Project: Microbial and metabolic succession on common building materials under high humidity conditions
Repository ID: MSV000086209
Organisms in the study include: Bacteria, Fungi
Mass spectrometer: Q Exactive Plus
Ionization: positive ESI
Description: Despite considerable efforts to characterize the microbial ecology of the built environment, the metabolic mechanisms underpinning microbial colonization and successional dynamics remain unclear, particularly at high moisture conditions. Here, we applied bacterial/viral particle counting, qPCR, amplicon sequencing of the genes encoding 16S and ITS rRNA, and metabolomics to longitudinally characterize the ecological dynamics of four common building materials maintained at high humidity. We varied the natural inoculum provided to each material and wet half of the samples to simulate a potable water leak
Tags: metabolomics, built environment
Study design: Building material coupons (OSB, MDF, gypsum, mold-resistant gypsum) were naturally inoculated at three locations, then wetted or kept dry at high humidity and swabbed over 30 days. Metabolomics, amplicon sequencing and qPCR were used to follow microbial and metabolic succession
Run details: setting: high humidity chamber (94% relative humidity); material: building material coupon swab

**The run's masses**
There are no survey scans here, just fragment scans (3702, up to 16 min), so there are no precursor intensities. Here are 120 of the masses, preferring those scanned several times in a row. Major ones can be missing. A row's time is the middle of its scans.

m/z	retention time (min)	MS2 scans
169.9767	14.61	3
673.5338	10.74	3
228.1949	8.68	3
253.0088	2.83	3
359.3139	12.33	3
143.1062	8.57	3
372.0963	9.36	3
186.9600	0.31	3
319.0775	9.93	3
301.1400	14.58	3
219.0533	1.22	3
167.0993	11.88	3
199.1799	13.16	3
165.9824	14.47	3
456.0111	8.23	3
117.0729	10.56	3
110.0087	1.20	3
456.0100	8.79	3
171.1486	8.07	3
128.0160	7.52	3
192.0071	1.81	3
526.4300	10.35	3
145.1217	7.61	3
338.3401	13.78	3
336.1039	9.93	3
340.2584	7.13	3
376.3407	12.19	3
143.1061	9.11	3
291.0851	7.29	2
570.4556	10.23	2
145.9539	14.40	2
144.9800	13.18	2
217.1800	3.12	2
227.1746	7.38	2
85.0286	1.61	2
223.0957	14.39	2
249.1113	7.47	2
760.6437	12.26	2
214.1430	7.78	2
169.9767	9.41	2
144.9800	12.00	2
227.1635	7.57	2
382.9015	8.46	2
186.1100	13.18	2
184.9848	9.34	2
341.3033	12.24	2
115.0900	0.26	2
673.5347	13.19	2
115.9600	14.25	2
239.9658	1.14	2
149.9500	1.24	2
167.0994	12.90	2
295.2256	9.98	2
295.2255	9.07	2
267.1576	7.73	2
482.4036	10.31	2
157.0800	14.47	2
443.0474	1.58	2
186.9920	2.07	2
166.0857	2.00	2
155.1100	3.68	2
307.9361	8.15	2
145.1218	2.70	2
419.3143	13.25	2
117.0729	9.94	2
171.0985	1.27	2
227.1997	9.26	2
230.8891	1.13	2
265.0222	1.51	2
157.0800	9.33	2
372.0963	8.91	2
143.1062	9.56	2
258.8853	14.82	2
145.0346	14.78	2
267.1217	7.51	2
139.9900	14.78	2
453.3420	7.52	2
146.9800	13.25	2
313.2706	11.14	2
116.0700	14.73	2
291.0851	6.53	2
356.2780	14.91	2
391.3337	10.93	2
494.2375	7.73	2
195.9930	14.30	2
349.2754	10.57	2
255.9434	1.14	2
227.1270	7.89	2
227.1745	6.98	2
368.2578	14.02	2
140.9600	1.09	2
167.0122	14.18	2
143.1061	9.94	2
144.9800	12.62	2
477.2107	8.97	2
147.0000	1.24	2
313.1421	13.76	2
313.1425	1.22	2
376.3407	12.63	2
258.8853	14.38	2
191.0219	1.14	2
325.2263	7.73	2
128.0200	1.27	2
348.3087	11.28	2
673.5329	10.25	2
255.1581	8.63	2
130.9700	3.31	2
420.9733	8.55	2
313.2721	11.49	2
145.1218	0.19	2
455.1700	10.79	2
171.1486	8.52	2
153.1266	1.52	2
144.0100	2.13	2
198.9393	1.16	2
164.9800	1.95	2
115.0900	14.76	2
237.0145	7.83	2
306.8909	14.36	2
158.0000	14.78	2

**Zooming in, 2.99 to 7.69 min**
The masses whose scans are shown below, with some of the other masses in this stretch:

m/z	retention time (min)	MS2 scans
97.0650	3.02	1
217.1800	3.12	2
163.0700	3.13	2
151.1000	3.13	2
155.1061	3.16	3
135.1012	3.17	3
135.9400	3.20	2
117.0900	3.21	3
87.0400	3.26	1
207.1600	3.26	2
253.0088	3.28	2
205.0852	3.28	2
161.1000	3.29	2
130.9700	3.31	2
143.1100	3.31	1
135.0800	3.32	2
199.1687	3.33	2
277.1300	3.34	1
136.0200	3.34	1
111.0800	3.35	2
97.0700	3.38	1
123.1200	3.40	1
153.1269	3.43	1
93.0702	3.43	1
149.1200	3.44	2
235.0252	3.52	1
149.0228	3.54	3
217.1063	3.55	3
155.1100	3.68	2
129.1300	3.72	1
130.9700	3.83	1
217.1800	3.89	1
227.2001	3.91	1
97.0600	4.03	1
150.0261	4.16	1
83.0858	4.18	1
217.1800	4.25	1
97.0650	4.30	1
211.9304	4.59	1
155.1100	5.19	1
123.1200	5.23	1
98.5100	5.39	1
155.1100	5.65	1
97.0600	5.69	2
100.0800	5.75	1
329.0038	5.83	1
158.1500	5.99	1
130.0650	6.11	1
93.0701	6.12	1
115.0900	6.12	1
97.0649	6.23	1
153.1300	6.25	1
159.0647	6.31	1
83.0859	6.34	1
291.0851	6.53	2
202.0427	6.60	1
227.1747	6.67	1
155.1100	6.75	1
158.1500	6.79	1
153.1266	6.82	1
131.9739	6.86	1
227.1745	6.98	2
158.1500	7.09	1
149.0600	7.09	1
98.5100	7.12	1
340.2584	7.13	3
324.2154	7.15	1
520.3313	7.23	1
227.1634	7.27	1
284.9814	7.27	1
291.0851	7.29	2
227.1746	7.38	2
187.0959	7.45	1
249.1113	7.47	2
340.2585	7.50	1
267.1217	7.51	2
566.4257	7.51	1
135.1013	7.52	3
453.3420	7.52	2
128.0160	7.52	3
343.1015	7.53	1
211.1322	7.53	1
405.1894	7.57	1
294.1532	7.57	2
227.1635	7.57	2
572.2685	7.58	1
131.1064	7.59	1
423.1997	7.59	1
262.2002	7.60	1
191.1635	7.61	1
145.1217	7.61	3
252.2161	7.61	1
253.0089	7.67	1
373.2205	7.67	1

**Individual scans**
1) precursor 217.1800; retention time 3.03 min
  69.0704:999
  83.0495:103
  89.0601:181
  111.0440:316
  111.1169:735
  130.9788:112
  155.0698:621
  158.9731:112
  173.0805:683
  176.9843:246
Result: Ion C12H25O3+, likely [M+H]+ of C12H24O3; structure open.

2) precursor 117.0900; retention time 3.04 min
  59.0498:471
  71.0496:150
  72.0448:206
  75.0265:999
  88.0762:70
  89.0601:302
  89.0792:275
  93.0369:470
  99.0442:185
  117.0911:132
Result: Ion C6H13O2+, likely [M+H]+ of C6H12O2; structure open. Some main peaks are unassigned, so the spectrum may be mixed.

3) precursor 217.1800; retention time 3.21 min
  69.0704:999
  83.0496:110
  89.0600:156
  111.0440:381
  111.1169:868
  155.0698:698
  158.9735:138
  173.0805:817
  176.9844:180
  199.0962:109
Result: Ion C12H25O3+, likely [M+H]+ of C12H24O3; structure open.

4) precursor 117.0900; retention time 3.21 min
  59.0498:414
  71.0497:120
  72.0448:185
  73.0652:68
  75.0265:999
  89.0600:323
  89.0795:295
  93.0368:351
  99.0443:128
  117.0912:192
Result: Ion C6H13O2+, likely [M+H]+ of C6H12O2; structure open. Some main peaks are unassigned, so the spectrum may be mixed.

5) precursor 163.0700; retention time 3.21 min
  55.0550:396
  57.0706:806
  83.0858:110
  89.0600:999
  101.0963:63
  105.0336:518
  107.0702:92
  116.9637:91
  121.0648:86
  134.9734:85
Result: Fragments with one fitting formula: 107.0702 C4H11O3+, 89.0600 C4H9O2+. Commonly read as 89.0600 (polyethylene glycol unit), though other structures fit.

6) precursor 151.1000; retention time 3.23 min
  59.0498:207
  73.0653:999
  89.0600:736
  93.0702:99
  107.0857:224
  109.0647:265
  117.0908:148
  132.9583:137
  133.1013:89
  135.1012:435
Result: Fragments with one fitting formula: 107.0857 C8H11+, 93.0702 C7H9+.

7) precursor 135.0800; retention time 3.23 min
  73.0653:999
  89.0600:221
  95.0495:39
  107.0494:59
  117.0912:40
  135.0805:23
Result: The ion is C9H11O+.

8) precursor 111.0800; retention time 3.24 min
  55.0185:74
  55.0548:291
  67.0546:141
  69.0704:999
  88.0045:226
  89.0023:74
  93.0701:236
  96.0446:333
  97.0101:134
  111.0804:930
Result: Ion C7H11O+, likely [M+H]+ of C7H10O; structure open. Estimated probability 0.73. Class: Organooxygen compounds.
Chance of each structure for C7H10O [M+H]+:
hepta-3,5-dien-2-one, CC=CC=CC(C)=O: 0.12
4-methylhexa-3,5-dien-2-one, C=CC(C)=CC(C)=O: 0.06
other: 0.82
Annotated peaks:
55.0185 C3H3O+ (loss of C4H8)
55.0548 C4H7+ (loss of C3H4O)
67.0546 C5H7+ (loss of C2H4O)
69.0704 C5H9+ (loss of C2H2O)
93.0701 C7H9+ (loss of H2O)
111.0804 C7H11O+ precursor

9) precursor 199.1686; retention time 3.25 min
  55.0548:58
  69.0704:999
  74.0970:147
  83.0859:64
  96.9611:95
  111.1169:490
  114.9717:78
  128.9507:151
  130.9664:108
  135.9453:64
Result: Ion C12H23O2+, likely [M+H]+ of C12H22O2; structure open. Estimated probability 0.89.
Annotated peaks:
55.0548 C4H7+ (loss of C8H16O2)
69.0704 C5H9+ (loss of C7H14O2)
83.0859 C6H11+ (loss of C6H12O2)
111.1169 C8H15+ (loss of C4H8O2)

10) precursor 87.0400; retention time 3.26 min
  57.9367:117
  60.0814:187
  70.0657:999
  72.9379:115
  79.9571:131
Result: No confident match or formula.

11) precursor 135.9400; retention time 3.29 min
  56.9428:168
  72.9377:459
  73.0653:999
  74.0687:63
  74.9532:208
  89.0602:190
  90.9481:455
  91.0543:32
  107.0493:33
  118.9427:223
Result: Unassigned.

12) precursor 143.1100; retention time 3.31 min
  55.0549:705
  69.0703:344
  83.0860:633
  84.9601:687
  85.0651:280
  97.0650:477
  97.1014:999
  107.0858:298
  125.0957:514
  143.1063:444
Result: Unassigned.

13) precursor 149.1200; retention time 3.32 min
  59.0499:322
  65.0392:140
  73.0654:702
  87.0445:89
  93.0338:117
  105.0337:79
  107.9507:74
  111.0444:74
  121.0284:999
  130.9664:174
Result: No annotation.

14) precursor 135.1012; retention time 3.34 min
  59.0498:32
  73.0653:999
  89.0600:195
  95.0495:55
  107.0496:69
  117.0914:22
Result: [M+H]+ of C6H14O3, probably 2-(2-Ethoxyethoxy)ethanol, CCOCCOCCO. Estimated probability 0.80. Class: Organooxygen compounds.
Chance of each structure for C6H14O3 [M+H]+:
2-(2-Ethoxyethoxy)ethanol, CCOCCOCCO: 0.80
other: 0.20
Annotated peaks:
73.0653 C4H9O+ (loss of C2H6O2)
89.0600 C4H9O2+ (loss of C2H6O)

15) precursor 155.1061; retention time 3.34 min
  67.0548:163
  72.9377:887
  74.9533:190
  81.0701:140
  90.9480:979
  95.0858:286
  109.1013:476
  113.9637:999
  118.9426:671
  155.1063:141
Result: Ion C9H15O2+, likely [M+H]+ of C9H14O2; structure open. Some main peaks are unassigned, so the spectrum may be mixed.

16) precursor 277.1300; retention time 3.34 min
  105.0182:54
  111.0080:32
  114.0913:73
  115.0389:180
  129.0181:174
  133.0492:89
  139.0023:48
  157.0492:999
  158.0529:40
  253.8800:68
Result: Fragments with one fitting formula: 115.0389 C5H7O3+, 105.0182 C3H5O4+.

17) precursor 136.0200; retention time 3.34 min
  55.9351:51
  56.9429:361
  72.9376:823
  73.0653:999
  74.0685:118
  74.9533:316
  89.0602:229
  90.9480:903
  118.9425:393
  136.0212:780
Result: Unassigned.

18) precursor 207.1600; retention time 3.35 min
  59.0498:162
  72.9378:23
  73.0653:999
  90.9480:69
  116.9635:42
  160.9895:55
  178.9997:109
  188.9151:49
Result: Best ion formula, uncertain: C10H23O4+. This scan alone may not settle the call. Estimated probability 0.67.
Chance of each structure for C10H22O4 [M+H]+:
COCC(C)OCC(C)OCC(C)O: 0.27
2-[2-(2-methoxypropoxy)propoxy]propan-1-ol, COC(C)COC(C)COC(C)CO: 0.05
other: 0.68
Annotated peaks:
59.0498 C3H7O+ (loss of C7H16O3)
73.0653 C4H9O+ (loss of C6H14O3)

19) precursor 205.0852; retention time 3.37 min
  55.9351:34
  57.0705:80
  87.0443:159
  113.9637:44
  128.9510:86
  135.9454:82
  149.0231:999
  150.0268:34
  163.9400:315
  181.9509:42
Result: [M+H-H2O]+ of C12H14O4; a weak lead is Monobutyl phthalate, CCCCOC(=O)c1ccccc1C(=O)O or something close to it. Estimated probability 0.67. Class: Benzene and substituted derivatives.
Chance of each structure for C12H14O4 [M+H-H2O]+:
Monobutyl phthalate, CCCCOC(=O)c1ccccc1C(=O)O: 0.30
other: 0.70
Annotated peaks:
57.0705 C4H9+ (loss of C8H4O3)
87.0443 C4H7O2+ (loss of C8H6O)
149.0231 C8H5O3+ (loss of C4H8)

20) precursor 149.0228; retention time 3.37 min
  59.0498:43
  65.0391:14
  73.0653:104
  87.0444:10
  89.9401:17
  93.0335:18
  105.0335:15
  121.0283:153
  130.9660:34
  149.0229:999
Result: The ion is C8H5O3+.

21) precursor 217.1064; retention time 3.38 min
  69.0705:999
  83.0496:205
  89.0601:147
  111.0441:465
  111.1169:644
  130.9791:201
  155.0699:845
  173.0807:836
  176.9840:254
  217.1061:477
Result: Ion C10H17O5+, likely [M+H]+ of C10H16O5; structure open. Estimated probability 0.88.
Annotated peaks:
69.0705 C5H9+ (loss of C5H8O5)
83.0496 C5H7O+ (loss of C5H10O4)
89.0601 C4H9O2+ (loss of C6H8O3)
111.0441 C6H7O2+ (loss of C4H10O3)
111.1169 C8H15+ (loss of C2H2O5)
155.0699 C8H11O3+ (loss of C2H6O2)
173.0807 C8H13O4+ (loss of C2H4O)
217.1061 C10H17O5+ precursor

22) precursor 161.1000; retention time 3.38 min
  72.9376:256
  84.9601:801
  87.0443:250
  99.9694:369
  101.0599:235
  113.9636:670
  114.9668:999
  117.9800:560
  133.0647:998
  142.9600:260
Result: Unknown.

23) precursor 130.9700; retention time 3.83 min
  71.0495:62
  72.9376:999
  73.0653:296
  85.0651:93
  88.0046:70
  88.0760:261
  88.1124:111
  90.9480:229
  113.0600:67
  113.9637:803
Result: Unknown.

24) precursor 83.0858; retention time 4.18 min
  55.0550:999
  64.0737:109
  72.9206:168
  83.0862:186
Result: The ion is C6H11+. Estimated probability 0.99.
Chance of each structure for C6H12O [M+H-H2O]+:
1-hexen-3-ol, C=CC(O)CCC: 0.08
3-Hexen-1-ol, CCC=CCCO: 0.06
Cyclohexanol, OC1CCCCC1: 0.04
3-Methyl-1-penten-3-ol, C=CC(C)(O)CC: 0.04
other: 0.78
Annotated peaks:
55.0550 C4H7+ (loss of C2H4)
83.0862 C6H11+ precursor

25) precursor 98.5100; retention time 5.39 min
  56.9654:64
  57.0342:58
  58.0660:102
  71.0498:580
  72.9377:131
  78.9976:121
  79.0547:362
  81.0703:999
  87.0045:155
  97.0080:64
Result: Unassigned.

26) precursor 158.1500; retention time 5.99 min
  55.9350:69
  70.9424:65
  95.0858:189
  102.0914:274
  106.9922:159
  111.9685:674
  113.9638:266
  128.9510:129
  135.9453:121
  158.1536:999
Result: Unknown.

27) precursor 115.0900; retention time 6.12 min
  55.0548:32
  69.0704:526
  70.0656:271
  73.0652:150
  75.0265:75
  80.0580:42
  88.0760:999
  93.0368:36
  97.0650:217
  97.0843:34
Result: Unassigned.

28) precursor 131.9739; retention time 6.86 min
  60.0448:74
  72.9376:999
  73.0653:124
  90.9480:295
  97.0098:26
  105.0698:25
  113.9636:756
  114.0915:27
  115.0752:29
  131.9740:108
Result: Reads as inorganic or metal-containing ion. Estimated probability 0.80.

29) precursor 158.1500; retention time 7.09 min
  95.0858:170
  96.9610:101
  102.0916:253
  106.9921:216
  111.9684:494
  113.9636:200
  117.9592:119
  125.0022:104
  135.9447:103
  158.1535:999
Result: Unassigned.

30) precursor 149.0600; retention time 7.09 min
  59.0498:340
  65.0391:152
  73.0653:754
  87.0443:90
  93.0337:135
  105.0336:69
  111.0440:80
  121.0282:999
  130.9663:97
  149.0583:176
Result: The ion is C9H9O2+. Estimated probability 0.98.
Annotated peaks:
65.0391 C5H5+ (loss of C4H4O2)
93.0337 C6H5O+ (loss of C3H4O)
105.0336 C7H5O+ (loss of C2H4O)
111.0440 C6H7O2+ (loss of C3H2)
121.0282 C7H5O2+ (loss of C2H4)
149.0583 C9H9O2+ precursor

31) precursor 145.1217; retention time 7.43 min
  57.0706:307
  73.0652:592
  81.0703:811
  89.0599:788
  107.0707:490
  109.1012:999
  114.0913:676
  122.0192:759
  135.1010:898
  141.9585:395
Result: The ion is C8H17O2+. Estimated probability 1.00.
Annotated peaks:
57.0706 C4H9+ (loss of C4H8O2)
73.0652 C4H9O+ (loss of C4H8O)
81.0703 C6H9+
109.1012 C8H13+ (loss of 2 H2O)

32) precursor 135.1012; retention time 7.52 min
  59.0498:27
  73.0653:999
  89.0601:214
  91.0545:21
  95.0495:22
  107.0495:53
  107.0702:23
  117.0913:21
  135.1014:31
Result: [M+H]+ of C6H14O3, probably 2-(2-Ethoxyethoxy)ethanol, CCOCCOCCO. Estimated probability 0.80. Class: Organooxygen compounds.
Chance of each structure for C6H14O3 [M+H]+:
2-(2-Ethoxyethoxy)ethanol, CCOCCOCCO: 0.80
other: 0.20
Annotated peaks:
73.0653 C4H9O+ (loss of C2H6O2)
89.0601 C4H9O2+ (loss of C2H6O)
135.1014 C6H15O3+ precursor

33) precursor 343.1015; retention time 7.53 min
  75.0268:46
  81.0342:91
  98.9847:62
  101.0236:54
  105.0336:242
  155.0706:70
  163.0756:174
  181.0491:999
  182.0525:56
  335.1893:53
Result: [M+H-H2O]+ of C15H20O10; a weak lead is COc1cc(C(=O)OCC2OC(O)C(O)C(O)C2O)cc(OC)c1O or something close to it. Estimated probability 0.52. Class: Tannins.
Annotated peaks:
81.0342 C5H5O+
101.0236 C4H5O3+
105.0336 C7H5O+
155.0706 C8H11O3+ (loss of C7H8O6)
163.0756 C10H11O2+ (loss of C5H8O7)
181.0491 C9H9O4+ (loss of C6H10O5)

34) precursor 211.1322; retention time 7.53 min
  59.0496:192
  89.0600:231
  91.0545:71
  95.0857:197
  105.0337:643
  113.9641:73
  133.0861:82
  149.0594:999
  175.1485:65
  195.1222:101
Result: Ion C12H19O3+, likely [M+H]+ of C12H18O3; structure open. Estimated probability 0.87.
Annotated peaks:
59.0496 C3H7O+ (loss of C9H12O2)
91.0545 C7H7+ (loss of C5H12O3)
95.0857 C7H11+ (loss of C5H8O3)
105.0337 C7H5O+
149.0594 C9H9O2+

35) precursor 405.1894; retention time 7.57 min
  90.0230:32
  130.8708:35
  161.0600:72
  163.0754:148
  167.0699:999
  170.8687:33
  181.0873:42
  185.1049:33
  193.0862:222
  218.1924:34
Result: Ion C22H29O7+, likely [M+H]+ of C22H28O7; structure open. Estimated probability 0.72.
Annotated peaks:
161.0600 C10H9O2+
163.0754 C10H11O2+
167.0699 C9H11O3+
193.0862 C11H13O3+

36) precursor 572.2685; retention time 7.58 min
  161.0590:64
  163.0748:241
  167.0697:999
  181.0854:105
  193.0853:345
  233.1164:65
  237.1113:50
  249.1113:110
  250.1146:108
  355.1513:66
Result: [M+NH4]+ of C27H38O12; a weak lead is Ssioriside, COc1cc(CC(CO)C(COC2OCC(O)C(O)C2O)Cc2cc(OC)c(O)c(OC)c2)cc(OC)c1O or something close to it. Estimated probability 0.68. Class: Lignan glycosides.
Annotated peaks:
161.0590 C10H9O2+
163.0748 C10H11O2+
167.0697 C9H11O3+
181.0854 C10H13O3+
193.0853 C11H13O3+
233.1164 C14H17O3+
237.1113 C13H17O4+
249.1113 C14H17O4+

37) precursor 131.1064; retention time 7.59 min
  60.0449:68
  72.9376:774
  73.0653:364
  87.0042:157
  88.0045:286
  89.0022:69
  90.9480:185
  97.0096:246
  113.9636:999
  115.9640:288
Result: Ion C7H15O2+, likely [M+H]+ of C7H14O2; structure open. Some main peaks are unassigned, so the spectrum may be mixed.

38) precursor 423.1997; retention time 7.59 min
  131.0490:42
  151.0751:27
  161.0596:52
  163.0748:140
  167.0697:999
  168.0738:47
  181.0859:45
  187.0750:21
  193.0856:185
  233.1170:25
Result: Tentatively 5,5'-Dimethoxysecoisolariciresinol, COc1cc(CC(CO)C(CO)Cc2cc(OC)c(O)c(OC)c2)cc(OC)c1O (C22H30O8, [M+H]+). Estimated probability 0.55. Class: Dibenzylbutane lignans.
Chance of each structure for C22H30O8 [M+H]+:
5,5'-Dimethoxysecoisolariciresinol, COc1cc(CC(CO)C(CO)Cc2cc(OC)c(O)c(OC)c2)cc(OC)c1O: 0.55
COc1cc(CC(O)C(O)CC(O)CCc2cc(OC)c(O)c(OC)c2)ccc1O: 0.04
other: 0.41
Annotated peaks:
131.0490 C9H7O+
161.0596 C10H9O2+
163.0748 C10H11O2+
167.0697 C9H11O3+
181.0859 C10H13O3+
193.0856 C11H13O3+

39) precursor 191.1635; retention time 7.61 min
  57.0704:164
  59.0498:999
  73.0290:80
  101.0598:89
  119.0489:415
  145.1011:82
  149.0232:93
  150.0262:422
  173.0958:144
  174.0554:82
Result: Best ion formula, uncertain: C10H23O3+. Estimated probability 0.52.
Chance of each structure for C10H22O3 [M+H]+:
1-(1-butoxypropan-2-yloxy)propan-2-ol, CCCCOCC(C)OCC(C)O: 0.26
other: 0.74
Annotated peaks:
57.0704 C4H9+ (loss of C6H14O3)
59.0498 C3H7O+ (loss of C7H16O2)
73.0290 C3H5O2+
101.0598 C5H9O2+

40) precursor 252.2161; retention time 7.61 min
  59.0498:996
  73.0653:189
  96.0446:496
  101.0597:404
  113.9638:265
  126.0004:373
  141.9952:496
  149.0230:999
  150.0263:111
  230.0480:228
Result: No confident match or formula.

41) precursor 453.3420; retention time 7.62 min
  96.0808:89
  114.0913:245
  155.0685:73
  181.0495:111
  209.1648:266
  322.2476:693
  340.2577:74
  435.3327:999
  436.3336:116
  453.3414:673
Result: Tentatively O=C1CCCCCNC(=O)CCCCCNC(=O)CCCCCNC(=O)CCCCCN1 (C24H44N4O4, [M+H]+). Estimated probability 0.62.
Chance of each structure for C24H44N4O4 [M+H]+:
O=C1CCCCCNC(=O)CCCCCNC(=O)CCCCCNC(=O)CCCCCN1: 0.62
other: 0.38
Annotated peaks:
96.0808 C6H10N+
114.0913 C6H12NO+
209.1648 C12H21N2O+
322.2476 C18H32N3O2+ (loss of C6H13NO2)
340.2577 C18H34N3O3+ (loss of C6H11NO)
435.3327 C24H43N4O3+ (loss of H2O)
453.3414 C24H45N4O4+ precursor

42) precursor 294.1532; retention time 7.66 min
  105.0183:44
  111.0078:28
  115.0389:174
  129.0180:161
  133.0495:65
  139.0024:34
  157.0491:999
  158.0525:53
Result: [M+NH4]+ of C12H20O7, probably Triethyl citrate, CCOC(=O)CC(O)(CC(=O)OCC)C(=O)OCC. Estimated probability 0.88. Class: Carboxylic acids and derivatives.
Chance of each structure for C12H20O7 [M+NH4]+:
Triethyl citrate, CCOC(=O)CC(O)(CC(=O)OCC)C(=O)OCC: 0.88
other: 0.12
Annotated peaks:
105.0183 C3H5O4+ (loss of C9H19NO3)
115.0389 C5H7O3+ (loss of C7H17NO4)
129.0180 C5H5O4+
133.0495 C5H9O4+ (loss of C7H15NO3)
157.0491 C7H9O4+

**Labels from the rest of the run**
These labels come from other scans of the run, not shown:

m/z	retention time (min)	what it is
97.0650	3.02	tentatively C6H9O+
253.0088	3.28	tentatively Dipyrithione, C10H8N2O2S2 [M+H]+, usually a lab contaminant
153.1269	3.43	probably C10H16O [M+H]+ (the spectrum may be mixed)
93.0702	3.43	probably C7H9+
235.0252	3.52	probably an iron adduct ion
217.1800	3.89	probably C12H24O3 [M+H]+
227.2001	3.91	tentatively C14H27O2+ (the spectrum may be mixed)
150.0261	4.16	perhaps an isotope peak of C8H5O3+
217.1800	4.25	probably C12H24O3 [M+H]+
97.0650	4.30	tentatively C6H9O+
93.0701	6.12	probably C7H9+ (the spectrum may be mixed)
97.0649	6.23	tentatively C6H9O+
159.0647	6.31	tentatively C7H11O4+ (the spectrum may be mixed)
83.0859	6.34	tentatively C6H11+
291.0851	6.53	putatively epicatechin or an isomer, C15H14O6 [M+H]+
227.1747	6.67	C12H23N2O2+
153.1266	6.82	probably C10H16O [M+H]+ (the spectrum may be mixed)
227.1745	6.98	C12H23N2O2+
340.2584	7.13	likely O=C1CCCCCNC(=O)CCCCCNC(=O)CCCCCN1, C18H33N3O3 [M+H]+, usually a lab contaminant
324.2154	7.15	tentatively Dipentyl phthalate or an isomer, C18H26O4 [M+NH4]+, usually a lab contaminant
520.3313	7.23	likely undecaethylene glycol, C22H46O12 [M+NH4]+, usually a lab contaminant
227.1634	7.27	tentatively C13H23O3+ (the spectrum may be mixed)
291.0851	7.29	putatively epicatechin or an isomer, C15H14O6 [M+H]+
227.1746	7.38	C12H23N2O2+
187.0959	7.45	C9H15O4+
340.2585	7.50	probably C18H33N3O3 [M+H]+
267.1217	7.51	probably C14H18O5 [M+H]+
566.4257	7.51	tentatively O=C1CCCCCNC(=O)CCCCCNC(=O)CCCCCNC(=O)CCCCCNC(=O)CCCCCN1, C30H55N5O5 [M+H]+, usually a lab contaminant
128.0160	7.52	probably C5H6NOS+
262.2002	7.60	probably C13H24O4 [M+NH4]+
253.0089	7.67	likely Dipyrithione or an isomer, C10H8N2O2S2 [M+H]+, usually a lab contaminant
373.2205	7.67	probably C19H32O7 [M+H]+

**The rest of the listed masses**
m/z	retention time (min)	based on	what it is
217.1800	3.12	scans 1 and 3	probably C12H24O3 [M+H]+
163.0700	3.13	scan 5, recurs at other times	unknown (perhaps background, or a peak's tail)
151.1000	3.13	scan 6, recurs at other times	unknown (perhaps background, or a peak's tail)
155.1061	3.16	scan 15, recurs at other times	probably C9H14O2 [M+H]+ (the spectrum may be mixed) (perhaps background, or a peak's tail)
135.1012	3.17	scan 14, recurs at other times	likely 2-(2-Ethoxyethoxy)ethanol, C6H14O3 [M+H]+, usually a lab contaminant (perhaps background, or a peak's tail)
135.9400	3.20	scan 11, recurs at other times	unknown (perhaps background, or a peak's tail)
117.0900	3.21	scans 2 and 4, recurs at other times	probably C6H12O2 [M+H]+ (the spectrum may be mixed) (perhaps background, or a peak's tail)
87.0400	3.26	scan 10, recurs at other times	unknown (perhaps background, or a peak's tail)
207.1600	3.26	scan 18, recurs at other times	tentatively C10H23O4+ (perhaps background, or a peak's tail)
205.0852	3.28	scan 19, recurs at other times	tentatively Monobutyl phthalate or an isomer, C12H14O4 [M+H-H2O]+, usually a lab contaminant (perhaps background, or a peak's tail)
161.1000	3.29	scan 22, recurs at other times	unknown (perhaps background, or a peak's tail)
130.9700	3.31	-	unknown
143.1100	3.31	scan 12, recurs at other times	unknown (perhaps background, or a peak's tail)
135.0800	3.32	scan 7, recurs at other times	probably C9H11O+ (perhaps background, or a peak's tail)
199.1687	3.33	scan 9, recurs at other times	probably C12H22O2 [M+H]+ (perhaps background, or a peak's tail)
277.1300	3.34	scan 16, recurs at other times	unknown (perhaps background, or a peak's tail)
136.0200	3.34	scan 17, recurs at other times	unknown (perhaps background, or a peak's tail)
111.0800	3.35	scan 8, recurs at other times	probably C7H10O [M+H]+ (perhaps background, or a peak's tail)
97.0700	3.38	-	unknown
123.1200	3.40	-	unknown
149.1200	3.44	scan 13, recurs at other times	unknown (perhaps background, or a peak's tail)
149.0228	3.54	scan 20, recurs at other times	probably C8H5O3+ (perhaps background, or a peak's tail)
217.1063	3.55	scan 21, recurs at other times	probably C10H16O5 [M+H]+ (perhaps background, or a peak's tail)
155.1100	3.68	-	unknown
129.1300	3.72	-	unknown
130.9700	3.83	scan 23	unknown
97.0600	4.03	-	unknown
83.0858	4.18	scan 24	C6H11+
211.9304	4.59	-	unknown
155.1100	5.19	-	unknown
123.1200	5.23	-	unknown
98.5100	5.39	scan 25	unknown
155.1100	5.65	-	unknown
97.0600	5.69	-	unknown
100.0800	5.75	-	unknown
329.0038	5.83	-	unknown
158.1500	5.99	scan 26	unknown
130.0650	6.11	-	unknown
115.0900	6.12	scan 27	unknown
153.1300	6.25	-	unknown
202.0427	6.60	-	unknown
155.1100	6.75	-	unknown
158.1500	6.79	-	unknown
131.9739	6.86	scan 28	probably an inorganic or metal-containing ion
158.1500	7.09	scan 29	unknown
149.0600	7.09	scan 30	C9H9O2+
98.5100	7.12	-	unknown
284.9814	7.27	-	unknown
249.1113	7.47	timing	probably [M+H-H2O]+ of the molecule that gives 267.1217 (C14H18O5)
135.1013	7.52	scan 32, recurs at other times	likely 2-(2-Ethoxyethoxy)ethanol, C6H14O3 [M+H]+, usually a lab contaminant (perhaps background, or a peak's tail)
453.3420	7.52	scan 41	tentatively O=C1CCCCCNC(=O)CCCCCNC(=O)CCCCCNC(=O)CCCCCN1, C24H44N4O4 [M+H]+, usually a lab contaminant
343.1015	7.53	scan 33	tentatively COc1cc(C(=O)OCC2OC(O)C(O)C(O)C2O)cc(OC)c1O or an isomer, C15H20O10 [M+H-H2O]+
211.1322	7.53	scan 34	probably C12H18O3 [M+H]+
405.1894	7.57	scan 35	probably C22H28O7 [M+H]+
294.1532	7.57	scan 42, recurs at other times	likely Triethyl citrate, C12H20O7 [M+NH4]+, usually a lab contaminant (perhaps background, or a peak's tail)
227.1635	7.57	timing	probably [M+H-H2O]+ of the molecule that gives 262.2002 (C13H24O4)
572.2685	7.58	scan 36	tentatively Ssioriside or an isomer, C27H38O12 [M+NH4]+
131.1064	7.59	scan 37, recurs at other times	probably C7H14O2 [M+H]+ (the spectrum may be mixed) (perhaps background, or a peak's tail)
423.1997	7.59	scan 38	tentatively 5,5'-Dimethoxysecoisolariciresinol, C22H30O8 [M+H]+
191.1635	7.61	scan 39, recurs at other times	tentatively C10H23O3+ (perhaps background, or a peak's tail)
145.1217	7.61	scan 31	C8H17O2+
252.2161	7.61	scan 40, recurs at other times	unknown (perhaps background, or a peak's tail)

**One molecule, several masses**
- At 7.51 min, 2 masses probably come from one molecule, C14H18O5: 267.1217 [M+H]+ and 249.1113 [M+H-H2O]+.
- At 7.60 min, 2 masses probably come from one molecule, C13H24O4: 262.2002 [M+NH4]+ and 227.1635 [M+H-H2O]+.